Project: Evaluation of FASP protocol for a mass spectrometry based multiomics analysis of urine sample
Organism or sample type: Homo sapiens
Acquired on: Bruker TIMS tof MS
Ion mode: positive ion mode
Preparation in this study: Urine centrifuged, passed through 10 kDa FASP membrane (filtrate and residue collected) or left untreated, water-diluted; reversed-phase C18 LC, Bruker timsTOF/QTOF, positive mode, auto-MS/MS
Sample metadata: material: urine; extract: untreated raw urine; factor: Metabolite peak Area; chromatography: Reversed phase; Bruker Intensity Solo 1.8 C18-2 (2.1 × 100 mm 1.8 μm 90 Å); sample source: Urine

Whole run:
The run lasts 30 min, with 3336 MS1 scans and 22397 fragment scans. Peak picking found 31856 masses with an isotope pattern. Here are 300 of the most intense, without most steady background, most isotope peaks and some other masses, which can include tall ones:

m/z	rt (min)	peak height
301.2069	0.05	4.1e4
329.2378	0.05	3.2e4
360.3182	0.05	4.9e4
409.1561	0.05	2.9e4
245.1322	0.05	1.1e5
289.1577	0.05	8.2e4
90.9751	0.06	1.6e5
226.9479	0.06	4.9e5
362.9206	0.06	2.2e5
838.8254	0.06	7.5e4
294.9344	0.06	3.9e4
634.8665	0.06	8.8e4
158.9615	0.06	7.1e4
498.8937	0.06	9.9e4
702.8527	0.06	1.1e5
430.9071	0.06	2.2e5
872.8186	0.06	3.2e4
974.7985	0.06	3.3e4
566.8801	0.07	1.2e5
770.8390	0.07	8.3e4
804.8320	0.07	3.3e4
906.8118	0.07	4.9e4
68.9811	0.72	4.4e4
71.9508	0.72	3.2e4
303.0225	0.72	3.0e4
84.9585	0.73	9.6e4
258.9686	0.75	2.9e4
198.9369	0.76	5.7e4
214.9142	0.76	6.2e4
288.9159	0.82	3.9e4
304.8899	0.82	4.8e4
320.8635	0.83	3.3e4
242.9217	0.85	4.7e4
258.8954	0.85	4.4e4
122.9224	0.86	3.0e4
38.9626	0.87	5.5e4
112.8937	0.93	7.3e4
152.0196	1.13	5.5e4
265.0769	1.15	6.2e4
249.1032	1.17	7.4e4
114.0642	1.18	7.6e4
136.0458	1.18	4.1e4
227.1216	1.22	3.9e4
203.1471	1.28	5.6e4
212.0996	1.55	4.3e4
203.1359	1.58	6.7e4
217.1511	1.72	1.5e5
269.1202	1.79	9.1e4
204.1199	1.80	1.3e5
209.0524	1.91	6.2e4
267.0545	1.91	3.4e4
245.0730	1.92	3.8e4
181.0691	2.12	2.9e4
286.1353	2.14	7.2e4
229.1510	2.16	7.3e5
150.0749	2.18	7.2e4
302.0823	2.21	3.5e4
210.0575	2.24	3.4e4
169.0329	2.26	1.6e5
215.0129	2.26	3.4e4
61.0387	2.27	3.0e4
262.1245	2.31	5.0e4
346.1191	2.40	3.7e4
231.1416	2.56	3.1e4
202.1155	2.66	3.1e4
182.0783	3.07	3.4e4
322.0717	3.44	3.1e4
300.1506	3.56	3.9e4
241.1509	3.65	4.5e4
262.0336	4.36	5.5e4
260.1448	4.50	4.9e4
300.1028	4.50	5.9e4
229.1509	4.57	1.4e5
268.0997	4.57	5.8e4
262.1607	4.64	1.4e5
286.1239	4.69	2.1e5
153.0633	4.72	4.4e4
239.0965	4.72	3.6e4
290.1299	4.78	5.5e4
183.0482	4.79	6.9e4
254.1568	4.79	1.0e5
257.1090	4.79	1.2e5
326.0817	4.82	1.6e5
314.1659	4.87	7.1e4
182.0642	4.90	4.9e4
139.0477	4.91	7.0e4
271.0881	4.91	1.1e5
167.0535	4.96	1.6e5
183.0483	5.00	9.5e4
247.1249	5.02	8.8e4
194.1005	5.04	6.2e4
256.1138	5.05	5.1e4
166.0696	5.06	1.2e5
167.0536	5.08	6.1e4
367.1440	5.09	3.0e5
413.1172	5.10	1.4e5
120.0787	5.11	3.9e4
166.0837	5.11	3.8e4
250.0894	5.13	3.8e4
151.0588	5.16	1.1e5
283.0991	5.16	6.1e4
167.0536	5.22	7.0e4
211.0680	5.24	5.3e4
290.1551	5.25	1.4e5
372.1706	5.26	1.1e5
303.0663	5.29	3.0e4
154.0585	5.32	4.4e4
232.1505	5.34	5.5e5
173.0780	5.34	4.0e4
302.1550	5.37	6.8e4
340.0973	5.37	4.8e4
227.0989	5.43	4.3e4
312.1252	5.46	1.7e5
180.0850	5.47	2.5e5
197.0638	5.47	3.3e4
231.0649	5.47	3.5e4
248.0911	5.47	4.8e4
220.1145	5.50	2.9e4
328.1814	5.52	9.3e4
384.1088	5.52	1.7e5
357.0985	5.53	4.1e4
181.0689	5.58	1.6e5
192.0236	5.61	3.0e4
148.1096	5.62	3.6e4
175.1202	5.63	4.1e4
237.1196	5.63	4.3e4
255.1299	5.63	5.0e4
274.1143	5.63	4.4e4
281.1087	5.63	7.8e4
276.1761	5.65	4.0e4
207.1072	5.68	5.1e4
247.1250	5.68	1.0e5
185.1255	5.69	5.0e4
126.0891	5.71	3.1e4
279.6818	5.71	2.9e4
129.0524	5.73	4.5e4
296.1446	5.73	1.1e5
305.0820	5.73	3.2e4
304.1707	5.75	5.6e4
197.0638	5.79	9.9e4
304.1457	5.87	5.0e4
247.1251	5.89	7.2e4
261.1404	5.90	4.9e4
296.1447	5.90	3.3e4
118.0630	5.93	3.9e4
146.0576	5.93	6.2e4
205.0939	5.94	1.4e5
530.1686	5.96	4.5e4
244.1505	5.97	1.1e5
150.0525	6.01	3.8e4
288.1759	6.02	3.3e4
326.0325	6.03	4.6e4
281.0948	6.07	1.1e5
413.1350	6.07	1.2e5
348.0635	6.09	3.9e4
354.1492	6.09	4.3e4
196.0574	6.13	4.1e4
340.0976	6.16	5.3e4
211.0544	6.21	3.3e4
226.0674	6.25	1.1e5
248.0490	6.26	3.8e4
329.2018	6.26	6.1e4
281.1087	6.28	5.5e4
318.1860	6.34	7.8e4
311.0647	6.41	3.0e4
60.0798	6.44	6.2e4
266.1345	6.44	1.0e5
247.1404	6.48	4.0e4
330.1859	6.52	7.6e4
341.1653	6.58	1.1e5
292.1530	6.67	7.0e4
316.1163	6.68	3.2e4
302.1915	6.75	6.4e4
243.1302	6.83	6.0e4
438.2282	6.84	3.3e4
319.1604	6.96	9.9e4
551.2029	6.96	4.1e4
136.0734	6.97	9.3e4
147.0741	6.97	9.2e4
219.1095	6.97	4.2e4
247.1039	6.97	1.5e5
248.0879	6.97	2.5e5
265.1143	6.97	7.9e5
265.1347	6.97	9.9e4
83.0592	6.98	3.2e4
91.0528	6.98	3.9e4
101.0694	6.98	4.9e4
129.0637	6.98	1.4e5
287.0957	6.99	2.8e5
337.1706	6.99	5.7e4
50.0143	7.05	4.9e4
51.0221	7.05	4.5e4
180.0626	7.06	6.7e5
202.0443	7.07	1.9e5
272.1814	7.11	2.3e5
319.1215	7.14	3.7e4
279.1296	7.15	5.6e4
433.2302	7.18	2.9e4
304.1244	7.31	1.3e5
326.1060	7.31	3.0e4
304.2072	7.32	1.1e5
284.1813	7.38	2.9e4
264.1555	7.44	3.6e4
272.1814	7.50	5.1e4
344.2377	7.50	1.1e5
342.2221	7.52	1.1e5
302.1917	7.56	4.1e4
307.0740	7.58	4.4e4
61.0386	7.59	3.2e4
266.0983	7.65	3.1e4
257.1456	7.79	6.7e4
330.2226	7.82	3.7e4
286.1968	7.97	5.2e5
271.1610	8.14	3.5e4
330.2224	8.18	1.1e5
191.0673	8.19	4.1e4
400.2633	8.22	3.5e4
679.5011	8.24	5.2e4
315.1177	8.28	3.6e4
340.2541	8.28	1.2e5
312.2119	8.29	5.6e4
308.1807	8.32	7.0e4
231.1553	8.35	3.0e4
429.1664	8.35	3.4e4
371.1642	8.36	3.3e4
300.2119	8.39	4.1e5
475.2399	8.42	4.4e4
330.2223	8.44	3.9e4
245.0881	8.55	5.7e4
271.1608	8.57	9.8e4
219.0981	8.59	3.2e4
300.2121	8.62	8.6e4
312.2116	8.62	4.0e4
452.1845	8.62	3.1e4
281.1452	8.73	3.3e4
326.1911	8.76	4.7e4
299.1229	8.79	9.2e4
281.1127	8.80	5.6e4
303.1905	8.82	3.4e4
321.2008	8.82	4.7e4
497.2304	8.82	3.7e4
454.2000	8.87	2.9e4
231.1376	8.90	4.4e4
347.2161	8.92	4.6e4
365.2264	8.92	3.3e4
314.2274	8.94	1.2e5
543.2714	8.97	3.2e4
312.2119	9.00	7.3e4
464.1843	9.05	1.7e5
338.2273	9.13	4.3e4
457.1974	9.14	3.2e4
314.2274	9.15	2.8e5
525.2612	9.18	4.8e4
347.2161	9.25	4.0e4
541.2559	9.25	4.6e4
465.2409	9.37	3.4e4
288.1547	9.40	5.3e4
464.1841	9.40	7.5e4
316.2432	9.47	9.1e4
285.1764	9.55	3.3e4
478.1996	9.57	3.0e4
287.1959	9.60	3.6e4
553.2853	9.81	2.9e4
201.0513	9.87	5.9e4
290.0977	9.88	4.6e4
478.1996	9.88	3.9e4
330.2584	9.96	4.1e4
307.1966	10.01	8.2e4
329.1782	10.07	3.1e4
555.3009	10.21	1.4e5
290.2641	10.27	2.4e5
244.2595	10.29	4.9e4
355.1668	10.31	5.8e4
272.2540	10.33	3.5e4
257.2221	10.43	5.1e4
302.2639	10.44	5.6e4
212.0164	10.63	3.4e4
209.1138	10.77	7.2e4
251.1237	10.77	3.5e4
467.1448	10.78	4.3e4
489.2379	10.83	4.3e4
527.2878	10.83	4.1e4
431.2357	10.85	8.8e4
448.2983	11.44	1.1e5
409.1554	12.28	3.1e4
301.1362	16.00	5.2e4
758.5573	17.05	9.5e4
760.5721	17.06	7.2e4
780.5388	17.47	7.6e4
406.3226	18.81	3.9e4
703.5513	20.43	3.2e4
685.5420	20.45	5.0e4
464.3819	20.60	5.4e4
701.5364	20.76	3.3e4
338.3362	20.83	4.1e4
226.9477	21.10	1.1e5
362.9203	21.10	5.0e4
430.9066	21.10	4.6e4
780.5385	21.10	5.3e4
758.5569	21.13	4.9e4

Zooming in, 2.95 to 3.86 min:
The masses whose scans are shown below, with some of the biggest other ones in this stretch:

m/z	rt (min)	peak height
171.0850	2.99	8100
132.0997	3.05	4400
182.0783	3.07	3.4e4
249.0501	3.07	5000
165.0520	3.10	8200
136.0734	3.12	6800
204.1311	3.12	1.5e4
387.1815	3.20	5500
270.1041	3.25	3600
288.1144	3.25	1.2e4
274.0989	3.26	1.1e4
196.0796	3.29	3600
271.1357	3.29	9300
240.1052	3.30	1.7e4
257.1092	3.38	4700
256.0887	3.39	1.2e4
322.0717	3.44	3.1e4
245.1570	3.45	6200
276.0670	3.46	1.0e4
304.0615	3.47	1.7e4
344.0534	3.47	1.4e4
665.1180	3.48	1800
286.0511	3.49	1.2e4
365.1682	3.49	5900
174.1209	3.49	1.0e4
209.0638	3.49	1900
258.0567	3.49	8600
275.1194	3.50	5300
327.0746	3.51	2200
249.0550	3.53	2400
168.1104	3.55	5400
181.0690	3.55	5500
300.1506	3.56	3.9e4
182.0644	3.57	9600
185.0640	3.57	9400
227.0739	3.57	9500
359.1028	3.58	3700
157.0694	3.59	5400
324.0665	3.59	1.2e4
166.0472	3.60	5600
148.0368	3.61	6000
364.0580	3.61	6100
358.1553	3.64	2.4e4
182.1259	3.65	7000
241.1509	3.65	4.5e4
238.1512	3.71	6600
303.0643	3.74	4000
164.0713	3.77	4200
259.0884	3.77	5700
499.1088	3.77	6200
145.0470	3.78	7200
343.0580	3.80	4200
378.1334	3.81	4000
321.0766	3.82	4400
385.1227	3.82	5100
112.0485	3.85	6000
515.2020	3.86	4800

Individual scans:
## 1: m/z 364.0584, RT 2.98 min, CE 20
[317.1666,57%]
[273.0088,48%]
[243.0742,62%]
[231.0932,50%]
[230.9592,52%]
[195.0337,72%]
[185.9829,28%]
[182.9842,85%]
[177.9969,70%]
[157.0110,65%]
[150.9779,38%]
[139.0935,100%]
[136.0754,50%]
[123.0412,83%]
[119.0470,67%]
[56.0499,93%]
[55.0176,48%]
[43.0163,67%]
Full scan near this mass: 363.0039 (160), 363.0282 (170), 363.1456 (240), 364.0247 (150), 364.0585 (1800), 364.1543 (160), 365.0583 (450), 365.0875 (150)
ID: By mass alone: 56.0499 C3H6N+, 55.0176 C3H3O+, 43.0163 C2H3O+.

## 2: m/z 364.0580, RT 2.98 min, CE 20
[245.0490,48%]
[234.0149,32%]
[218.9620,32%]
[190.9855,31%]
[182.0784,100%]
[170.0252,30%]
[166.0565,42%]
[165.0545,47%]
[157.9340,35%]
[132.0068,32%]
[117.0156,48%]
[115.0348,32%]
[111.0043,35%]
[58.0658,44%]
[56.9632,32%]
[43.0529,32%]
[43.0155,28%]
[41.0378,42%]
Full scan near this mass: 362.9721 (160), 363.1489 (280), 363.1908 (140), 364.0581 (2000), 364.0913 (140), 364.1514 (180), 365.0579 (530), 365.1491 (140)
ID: By mass alone: 58.0658 C3H8N+, 43.0529 C3H7+, 41.0378 C3H5+.

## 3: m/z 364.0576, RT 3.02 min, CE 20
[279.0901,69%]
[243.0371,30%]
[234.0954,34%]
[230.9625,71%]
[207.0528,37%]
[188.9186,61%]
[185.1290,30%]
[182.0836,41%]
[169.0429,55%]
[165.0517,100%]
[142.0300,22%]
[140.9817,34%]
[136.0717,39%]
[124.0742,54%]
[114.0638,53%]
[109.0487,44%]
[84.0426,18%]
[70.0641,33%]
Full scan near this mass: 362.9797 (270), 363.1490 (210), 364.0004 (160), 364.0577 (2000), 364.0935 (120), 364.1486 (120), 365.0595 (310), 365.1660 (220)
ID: By mass alone: 114.0638 C4H8N3O+, 70.0641 C4H8N+. Possible markers: 70.0641 (proline immonium).

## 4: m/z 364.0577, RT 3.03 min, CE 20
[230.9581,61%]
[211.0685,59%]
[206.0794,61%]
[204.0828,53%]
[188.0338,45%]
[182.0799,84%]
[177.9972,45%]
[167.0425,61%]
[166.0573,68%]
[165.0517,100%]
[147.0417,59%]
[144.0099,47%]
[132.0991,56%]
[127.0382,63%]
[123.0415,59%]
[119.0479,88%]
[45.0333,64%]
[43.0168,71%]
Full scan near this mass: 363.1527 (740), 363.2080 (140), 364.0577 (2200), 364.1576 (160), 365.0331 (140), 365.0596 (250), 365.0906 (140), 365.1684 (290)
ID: By mass alone: 45.0333 C2H5O+, 43.0168 C2H3O+.

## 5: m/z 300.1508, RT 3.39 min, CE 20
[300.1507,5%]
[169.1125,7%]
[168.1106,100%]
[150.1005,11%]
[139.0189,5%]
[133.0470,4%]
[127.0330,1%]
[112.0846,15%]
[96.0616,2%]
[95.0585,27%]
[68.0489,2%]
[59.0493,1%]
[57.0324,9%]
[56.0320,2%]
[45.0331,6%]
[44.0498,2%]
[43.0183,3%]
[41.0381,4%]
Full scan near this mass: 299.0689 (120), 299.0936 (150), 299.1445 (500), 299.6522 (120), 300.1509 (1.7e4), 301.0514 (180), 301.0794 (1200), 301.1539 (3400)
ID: Likely formula C13H21N3O5 ([M+H]+, ion C13H22N3O5+). (p = 0.82).
Fragment ions:
45.0331 C2H5O+
57.0324 C3H5O+
95.0585 C5H7N2+
112.0846 C5H10N3+
150.1005 C8H12N3+
168.1106 C8H14N3O+
300.1507 precursor
Possible structures for C13H21N3O5 [M+H]+ (probability):
CCC(=O)NCCc1cn(C2OC(CO)C(O)C2O)cn1, p=0.41
other, p=0.59

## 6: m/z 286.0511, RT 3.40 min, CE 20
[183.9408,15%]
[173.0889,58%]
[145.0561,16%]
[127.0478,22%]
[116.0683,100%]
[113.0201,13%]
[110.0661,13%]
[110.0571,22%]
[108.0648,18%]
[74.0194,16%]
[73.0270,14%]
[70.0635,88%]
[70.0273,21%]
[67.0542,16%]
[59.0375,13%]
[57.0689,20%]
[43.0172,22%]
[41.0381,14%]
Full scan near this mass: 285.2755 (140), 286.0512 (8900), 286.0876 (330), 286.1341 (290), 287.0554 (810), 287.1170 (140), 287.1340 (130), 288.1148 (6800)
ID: By mass alone: 116.0683 C5H10NO2+, 73.0270 C3H5O2+, 70.0635 C4H8N+, 70.0273 C3H4NO+, 57.0689 C4H9+, 43.0172 C2H3O+, 41.0381 C3H5+. Possible markers: 70.0635 (proline immonium).

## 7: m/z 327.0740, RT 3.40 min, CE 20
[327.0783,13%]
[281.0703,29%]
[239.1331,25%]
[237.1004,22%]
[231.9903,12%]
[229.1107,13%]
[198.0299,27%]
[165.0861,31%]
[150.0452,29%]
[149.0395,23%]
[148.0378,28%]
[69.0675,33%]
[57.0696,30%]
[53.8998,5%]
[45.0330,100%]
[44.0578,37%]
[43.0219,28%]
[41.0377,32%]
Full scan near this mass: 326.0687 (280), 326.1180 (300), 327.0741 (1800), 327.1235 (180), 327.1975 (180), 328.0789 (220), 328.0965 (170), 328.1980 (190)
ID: Losses from the precursor: CH2O2 to 281.0703, C5H7NO3 to 198.0299. By mass alone: 57.0696 C4H9+, 45.0330 C2H5O+, 41.0377 C3H5+.

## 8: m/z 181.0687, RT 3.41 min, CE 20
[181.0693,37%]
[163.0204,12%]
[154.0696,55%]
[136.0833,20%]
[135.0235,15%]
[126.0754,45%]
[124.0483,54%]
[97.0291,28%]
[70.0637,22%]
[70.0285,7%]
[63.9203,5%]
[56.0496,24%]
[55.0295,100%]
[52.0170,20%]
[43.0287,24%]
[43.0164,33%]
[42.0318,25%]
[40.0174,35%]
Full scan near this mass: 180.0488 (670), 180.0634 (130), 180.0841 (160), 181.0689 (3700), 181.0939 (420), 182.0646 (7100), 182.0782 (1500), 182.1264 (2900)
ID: Tentatively Paraxanthine, Cn1c(O)nc2ncn(C)c2c1=O (C7H8N4O2, [M+H]+). A better scan would help confirm this. (p = 0.51).
Fragment ions:
40.0174 C2H2N+
42.0318 C2H4N+
52.0170 C3H2N+
55.0295 C2H3N2+
56.0496 C3H6N+
70.0285 C3H4NO+
70.0637 C4H8N+
97.0291 C5H5O2+
124.0483 C5H6N3O+
181.0693 precursor
Possible structures for C7H8N4O2 [M+H]+ (probability):
Paraxanthine, Cn1c(O)nc2ncn(C)c2c1=O, p=0.51
Theophylline, Cn1c(=O)c2[nH]cnc2n(C)c1=O, p=0.08
Cn1c2ncnc-2c(O)n(C)c1=O, p=0.05
other, p=0.36

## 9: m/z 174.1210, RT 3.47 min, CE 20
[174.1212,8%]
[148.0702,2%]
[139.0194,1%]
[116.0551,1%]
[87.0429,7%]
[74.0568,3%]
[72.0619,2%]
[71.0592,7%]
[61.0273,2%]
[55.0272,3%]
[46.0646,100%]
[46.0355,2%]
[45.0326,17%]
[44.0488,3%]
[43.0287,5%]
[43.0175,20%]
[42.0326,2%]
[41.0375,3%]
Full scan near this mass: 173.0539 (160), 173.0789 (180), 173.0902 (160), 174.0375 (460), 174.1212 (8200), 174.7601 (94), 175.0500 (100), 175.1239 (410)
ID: Likely formula C7H15N3O2 ([M+H]+, ion C7H16N3O2+). (p = 0.89). Class: Carboxylic acids and derivatives.
Fragment ions:
43.0175 C2H3O+
45.0326 C2H5O+
46.0646 C2H8N+
71.0592 C3H7N2+
87.0429 C4H7O2+
174.1212 precursor
Possible structures for C7H15N3O2 [M+H]+ (probability):
4-[[amino(dimethylamino)methylidene]amino]butanoic acid, CN(C)C(N)=NCCCC(=O)O, p=0.45
other, p=0.55

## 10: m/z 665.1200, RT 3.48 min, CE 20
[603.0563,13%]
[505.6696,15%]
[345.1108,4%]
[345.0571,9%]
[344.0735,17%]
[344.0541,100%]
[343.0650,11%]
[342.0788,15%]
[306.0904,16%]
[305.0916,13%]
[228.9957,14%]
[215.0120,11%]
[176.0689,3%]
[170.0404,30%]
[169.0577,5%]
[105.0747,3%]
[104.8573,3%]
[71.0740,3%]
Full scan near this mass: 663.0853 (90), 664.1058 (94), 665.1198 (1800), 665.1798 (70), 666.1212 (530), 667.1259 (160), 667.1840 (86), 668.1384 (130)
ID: Ion formula probably C22H30N2NaO20+. A better scan would help confirm this. (p = 0.71).
Fragment ions:
169.0577 C5H10N2NaO3+
170.0404 C5H9NNaO4+

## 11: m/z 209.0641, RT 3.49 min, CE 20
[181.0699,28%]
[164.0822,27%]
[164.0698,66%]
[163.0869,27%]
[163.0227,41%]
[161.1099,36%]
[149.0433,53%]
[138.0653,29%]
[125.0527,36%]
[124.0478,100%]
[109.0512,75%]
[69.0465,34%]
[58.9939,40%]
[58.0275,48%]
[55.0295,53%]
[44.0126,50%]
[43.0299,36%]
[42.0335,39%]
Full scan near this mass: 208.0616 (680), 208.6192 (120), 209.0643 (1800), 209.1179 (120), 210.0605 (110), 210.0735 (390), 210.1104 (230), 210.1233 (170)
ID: Losses from the precursor: CO to 181.0699, C2H6O to 163.0227, C2H4O2 to 149.0433. By mass alone: 58.0275 C2H4NO+, 55.0295 C2H3N2+, 42.0335 C2H4N+.

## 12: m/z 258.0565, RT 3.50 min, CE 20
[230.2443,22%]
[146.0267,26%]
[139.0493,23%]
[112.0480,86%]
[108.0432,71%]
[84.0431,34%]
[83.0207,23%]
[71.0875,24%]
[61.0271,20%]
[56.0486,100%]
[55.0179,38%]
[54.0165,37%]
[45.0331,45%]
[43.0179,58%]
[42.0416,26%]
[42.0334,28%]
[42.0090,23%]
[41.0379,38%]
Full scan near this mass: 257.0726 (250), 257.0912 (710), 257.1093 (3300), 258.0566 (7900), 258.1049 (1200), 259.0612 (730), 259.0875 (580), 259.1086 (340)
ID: By mass alone: 61.0271 C2H5O2+, 56.0486 C3H6N+, 55.0179 C3H3O+, 45.0331 C2H5O+, 43.0179 C2H3O+, 42.0334 C2H4N+, 41.0379 C3H5+.

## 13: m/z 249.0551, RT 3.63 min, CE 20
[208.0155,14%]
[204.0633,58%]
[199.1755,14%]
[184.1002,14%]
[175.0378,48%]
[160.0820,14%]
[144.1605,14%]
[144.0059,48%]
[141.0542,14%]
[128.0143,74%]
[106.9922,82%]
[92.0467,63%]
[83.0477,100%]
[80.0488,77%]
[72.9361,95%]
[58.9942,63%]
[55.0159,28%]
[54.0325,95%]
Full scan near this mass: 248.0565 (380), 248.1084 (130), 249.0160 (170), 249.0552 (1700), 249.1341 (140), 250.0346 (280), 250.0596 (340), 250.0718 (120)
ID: By mass alone: 55.0159 C3H3O+, 54.0325 C3H4N+.

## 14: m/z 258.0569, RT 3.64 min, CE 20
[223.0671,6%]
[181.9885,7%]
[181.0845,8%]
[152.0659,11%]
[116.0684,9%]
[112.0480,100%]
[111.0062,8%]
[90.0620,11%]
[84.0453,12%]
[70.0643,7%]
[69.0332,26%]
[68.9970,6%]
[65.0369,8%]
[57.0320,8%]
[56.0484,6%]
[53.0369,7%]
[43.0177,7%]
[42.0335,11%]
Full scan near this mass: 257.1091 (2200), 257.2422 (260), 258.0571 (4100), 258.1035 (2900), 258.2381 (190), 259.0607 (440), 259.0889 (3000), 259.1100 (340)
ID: Ion formula probably C10H12NO7+. May be an in-source fragment. Some main peaks are unassigned, so the spectrum may be mixed.

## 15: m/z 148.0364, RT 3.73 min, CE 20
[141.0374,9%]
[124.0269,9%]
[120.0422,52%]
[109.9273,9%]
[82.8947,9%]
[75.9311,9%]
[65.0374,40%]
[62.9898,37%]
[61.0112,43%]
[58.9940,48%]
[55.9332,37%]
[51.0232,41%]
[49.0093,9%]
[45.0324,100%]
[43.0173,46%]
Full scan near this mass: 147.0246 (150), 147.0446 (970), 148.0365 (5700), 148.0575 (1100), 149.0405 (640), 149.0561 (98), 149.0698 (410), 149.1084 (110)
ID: Losses from the precursor: CO to 120.0422. By mass alone: 51.0232 C4H3+, 45.0324 C2H5O+, 43.0173 C2H3O+.

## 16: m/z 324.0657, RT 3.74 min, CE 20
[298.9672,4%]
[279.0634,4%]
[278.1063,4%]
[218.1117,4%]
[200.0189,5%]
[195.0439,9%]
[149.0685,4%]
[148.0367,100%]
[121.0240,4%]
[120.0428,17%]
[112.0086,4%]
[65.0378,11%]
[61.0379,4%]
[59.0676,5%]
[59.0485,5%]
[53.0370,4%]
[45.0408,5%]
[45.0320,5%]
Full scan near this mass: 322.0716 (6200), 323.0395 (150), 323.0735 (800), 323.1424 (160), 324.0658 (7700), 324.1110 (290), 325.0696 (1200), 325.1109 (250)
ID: Losses from the precursor: C6H8O6 to 148.0367. By mass alone: 45.0320 C2H5O+.

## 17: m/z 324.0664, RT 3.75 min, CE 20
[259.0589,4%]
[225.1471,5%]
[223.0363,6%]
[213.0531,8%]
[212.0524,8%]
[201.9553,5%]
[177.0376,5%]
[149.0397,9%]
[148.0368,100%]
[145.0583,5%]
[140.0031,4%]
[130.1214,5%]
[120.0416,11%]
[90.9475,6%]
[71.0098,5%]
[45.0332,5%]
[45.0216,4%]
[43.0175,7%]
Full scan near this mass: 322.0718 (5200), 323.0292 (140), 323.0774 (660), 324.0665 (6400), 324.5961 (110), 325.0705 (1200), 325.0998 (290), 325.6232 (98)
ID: Losses from the precursor: C6H8O6 to 148.0368. By mass alone: 145.0583 C5H9N2O3+, 43.0175 C2H3O+.

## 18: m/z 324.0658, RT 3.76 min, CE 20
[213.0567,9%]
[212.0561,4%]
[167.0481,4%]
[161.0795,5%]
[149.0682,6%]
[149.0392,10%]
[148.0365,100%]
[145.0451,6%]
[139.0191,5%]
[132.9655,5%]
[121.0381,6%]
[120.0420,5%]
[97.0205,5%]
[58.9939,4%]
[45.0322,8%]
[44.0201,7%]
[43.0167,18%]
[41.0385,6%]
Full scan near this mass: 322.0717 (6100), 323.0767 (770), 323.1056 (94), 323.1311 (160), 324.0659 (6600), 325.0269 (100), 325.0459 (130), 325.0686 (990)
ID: Losses from the precursor: C6H8O6 to 148.0365. By mass alone: 45.0322 C2H5O+, 43.0167 C2H3O+, 41.0385 C3H5+.

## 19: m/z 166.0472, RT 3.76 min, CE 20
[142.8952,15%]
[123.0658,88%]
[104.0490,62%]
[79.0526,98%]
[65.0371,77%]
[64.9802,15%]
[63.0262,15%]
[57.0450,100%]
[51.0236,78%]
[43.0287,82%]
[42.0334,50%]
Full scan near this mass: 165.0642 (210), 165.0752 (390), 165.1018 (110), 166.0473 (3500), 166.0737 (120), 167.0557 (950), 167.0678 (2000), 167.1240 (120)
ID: Likely formula C8H7NO3 ([M+H]+, ion C8H8NO3+). A better scan would help confirm this. (p = 0.83).
Fragment ions:
42.0334 C2H4N+
51.0236 C4H3+
65.0371 C5H5+
79.0526 C6H7+
104.0490 C7H6N+
Possible structures (probability):
4-Pyridoxolactone, Cc1ncc2c(c1O)C(=O)OC2 as [M+H]+, p=0.34
Phthalic anhydride, O=C1OC(=O)c2ccccc21 as [M+NH4]+, p=0.04
other, p=0.62

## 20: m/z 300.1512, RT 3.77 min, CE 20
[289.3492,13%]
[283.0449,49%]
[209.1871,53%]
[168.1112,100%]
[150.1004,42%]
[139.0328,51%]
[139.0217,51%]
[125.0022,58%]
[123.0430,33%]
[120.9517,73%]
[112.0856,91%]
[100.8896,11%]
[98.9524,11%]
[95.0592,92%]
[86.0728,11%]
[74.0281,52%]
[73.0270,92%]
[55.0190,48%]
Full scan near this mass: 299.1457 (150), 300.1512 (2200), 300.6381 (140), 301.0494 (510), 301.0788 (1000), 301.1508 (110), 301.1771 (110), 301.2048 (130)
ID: Likely formula C13H21N3O5 ([M+H]+, ion C13H22N3O5+). A better scan would help confirm this. (p = 0.77).
Fragment ions:
55.0190 C3H3O+
73.0270 C3H5O2+
95.0592 C5H7N2+
112.0856 C5H10N3+
123.0430 C7H7O2+
139.0328 C2H7N2O5+
150.1004 C8H12N3+
168.1112 C8H14N3O+
Possible structures for C13H21N3O5 [M+H]+ (probability):
CCC(=O)NCCc1cn(C2OC(CO)C(O)C2O)cn1, p=0.30
other, p=0.70

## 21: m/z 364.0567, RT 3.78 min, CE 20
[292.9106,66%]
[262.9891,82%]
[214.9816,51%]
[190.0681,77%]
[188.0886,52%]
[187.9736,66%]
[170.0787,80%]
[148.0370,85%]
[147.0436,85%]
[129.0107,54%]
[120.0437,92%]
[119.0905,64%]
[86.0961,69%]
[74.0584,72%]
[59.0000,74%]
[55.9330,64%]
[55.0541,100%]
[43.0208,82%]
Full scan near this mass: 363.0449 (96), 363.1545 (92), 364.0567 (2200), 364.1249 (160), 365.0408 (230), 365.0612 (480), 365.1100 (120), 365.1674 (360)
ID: By mass alone: 86.0961 C5H12N+, 74.0584 C3H8NO+, 55.0541 C4H7+. Possible markers: 86.0961 (leucine or isoleucine immonium).

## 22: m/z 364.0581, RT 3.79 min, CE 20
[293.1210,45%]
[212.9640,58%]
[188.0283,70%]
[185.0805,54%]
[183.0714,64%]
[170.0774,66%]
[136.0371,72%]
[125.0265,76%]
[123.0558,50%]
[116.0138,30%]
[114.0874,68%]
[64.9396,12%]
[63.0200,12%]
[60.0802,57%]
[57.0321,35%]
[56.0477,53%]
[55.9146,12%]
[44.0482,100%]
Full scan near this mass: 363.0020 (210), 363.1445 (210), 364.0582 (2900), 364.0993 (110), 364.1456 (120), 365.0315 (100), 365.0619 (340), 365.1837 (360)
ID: Losses from the precursor: C6H8O6 to 188.0283. By mass alone: 60.0802 C3H10N+, 57.0321 C3H5O+, 56.0477 C3H6N+, 44.0482 C2H6N+.

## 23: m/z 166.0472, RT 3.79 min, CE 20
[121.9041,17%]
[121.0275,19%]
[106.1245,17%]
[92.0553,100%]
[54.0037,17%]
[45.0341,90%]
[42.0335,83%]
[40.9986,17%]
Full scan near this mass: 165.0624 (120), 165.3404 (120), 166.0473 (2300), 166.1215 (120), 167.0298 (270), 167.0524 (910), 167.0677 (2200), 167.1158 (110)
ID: Losses from the precursor: CH3NO to 121.0275. By mass alone: 45.0341 C2H5O+, 42.0335 C2H4N+.

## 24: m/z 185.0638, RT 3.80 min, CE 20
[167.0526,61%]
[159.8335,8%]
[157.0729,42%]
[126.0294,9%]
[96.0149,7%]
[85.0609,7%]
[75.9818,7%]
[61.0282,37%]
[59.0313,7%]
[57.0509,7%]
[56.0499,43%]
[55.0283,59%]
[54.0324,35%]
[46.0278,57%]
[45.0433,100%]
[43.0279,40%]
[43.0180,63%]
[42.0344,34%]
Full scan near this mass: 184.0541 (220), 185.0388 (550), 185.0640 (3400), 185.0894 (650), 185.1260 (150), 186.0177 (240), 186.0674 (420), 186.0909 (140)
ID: Likely formula C6H8N4O3 ([M+H]+, ion C6H9N4O3+). (p = 0.90). Class: Diazines. A better scan would help confirm this.
Fragment ions:
42.0344 C2H4N+
43.0180 C2H3O+
46.0278 CH4NO+
54.0324 C3H4N+
55.0283 C2H3N2+
56.0499 C3H6N+
61.0282 C2H5O2+
126.0294 C4H4N3O2+
157.0729 C5H9N4O2+

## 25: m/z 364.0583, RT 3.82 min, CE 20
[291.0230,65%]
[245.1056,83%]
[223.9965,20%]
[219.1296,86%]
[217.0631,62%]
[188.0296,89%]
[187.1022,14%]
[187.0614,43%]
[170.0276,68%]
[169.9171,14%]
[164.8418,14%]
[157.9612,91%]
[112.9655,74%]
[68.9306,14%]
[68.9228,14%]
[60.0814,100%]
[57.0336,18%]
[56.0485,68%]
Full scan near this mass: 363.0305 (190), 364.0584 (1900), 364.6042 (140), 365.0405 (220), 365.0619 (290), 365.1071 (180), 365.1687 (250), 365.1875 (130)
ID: Losses from the precursor: C6H8O6 to 188.0296. By mass alone: 60.0814 C3H10N+, 57.0336 C3H5O+, 56.0485 C3H6N+.

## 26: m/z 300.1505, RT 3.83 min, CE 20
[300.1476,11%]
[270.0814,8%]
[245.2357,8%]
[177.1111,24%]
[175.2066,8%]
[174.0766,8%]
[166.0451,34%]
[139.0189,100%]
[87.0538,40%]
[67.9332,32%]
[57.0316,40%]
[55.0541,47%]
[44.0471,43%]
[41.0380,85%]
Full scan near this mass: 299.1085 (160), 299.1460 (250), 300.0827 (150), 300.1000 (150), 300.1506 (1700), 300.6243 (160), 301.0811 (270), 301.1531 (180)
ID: Likely formula C13H21N3O5 ([M+H]+, ion C13H22N3O5+). A better scan would help confirm this. (p = 0.74).
Fragment ions:
41.0380 C3H5+
55.0541 C4H7+
87.0538 C3H7N2O+
166.0451 C3H8N3O5+
174.0766 C7H12NO4+
177.1111 C8H17O4+
Possible structures for C13H21N3O5 [M+H]+ (probability):
CCC(=O)NCCc1cn(C2OC(CO)C(O)C2O)cn1, p=0.30
other, p=0.70

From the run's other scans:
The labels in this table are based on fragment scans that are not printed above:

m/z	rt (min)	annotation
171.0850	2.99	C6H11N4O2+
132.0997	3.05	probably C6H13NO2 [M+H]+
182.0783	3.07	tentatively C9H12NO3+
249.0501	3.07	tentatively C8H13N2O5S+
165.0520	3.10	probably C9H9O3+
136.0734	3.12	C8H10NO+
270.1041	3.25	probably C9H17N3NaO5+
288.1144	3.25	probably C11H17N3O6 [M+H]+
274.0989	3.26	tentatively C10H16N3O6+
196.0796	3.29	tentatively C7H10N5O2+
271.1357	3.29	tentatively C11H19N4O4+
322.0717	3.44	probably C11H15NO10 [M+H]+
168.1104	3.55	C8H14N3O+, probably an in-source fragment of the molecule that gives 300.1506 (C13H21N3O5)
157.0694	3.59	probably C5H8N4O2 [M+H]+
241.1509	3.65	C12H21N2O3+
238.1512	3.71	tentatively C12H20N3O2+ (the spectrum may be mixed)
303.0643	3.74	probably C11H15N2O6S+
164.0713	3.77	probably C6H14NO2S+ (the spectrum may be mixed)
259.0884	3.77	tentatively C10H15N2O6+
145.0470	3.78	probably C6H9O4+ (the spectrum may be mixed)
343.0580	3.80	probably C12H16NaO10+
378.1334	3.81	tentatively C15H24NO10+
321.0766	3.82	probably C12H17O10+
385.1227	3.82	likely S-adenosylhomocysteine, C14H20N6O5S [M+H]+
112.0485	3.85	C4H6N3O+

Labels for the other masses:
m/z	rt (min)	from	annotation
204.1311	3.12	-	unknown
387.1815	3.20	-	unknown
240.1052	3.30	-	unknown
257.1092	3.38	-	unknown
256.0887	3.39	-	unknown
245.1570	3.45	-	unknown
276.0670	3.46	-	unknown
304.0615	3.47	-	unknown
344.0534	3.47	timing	probably [M+Na]+ of the molecule that gives 322.0717 (C11H15NO10)
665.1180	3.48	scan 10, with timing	probably [2M+Na]+ of the molecule that gives 322.0717 (C11H15NO10)
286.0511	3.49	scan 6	unknown
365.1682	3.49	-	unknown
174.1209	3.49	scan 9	probably C7H15N3O2 [M+H]+
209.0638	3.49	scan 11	unknown
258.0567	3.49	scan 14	tentatively C10H12NO7+ (the spectrum may be mixed)
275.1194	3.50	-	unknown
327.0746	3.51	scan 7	unknown
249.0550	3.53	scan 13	unknown
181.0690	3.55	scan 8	tentatively Paraxanthine, C7H8N4O2 [M+H]+
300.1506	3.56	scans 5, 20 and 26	probably C13H21N3O5 [M+H]+
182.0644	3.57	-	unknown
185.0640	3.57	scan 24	probably C6H8N4O3 [M+H]+
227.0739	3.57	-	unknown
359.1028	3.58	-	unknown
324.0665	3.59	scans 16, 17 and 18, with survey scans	probably an isotope peak of 322.0717
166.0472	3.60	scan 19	probably C8H7NO3 [M+H]+
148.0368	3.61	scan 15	unknown
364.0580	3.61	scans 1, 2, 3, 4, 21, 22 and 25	unknown
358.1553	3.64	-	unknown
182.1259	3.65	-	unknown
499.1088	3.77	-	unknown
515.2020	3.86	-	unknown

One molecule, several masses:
- At 3.44 min, 3 masses probably come from one molecule, C11H15NO10: 322.0717 [M+H]+, 344.0534 [M+Na]+ and 665.1180 [2M+Na]+.
- At 3.56 min, 2 masses probably come from one molecule, C13H21N3O5: 300.1506 [M+H]+ and 168.1104 fragment.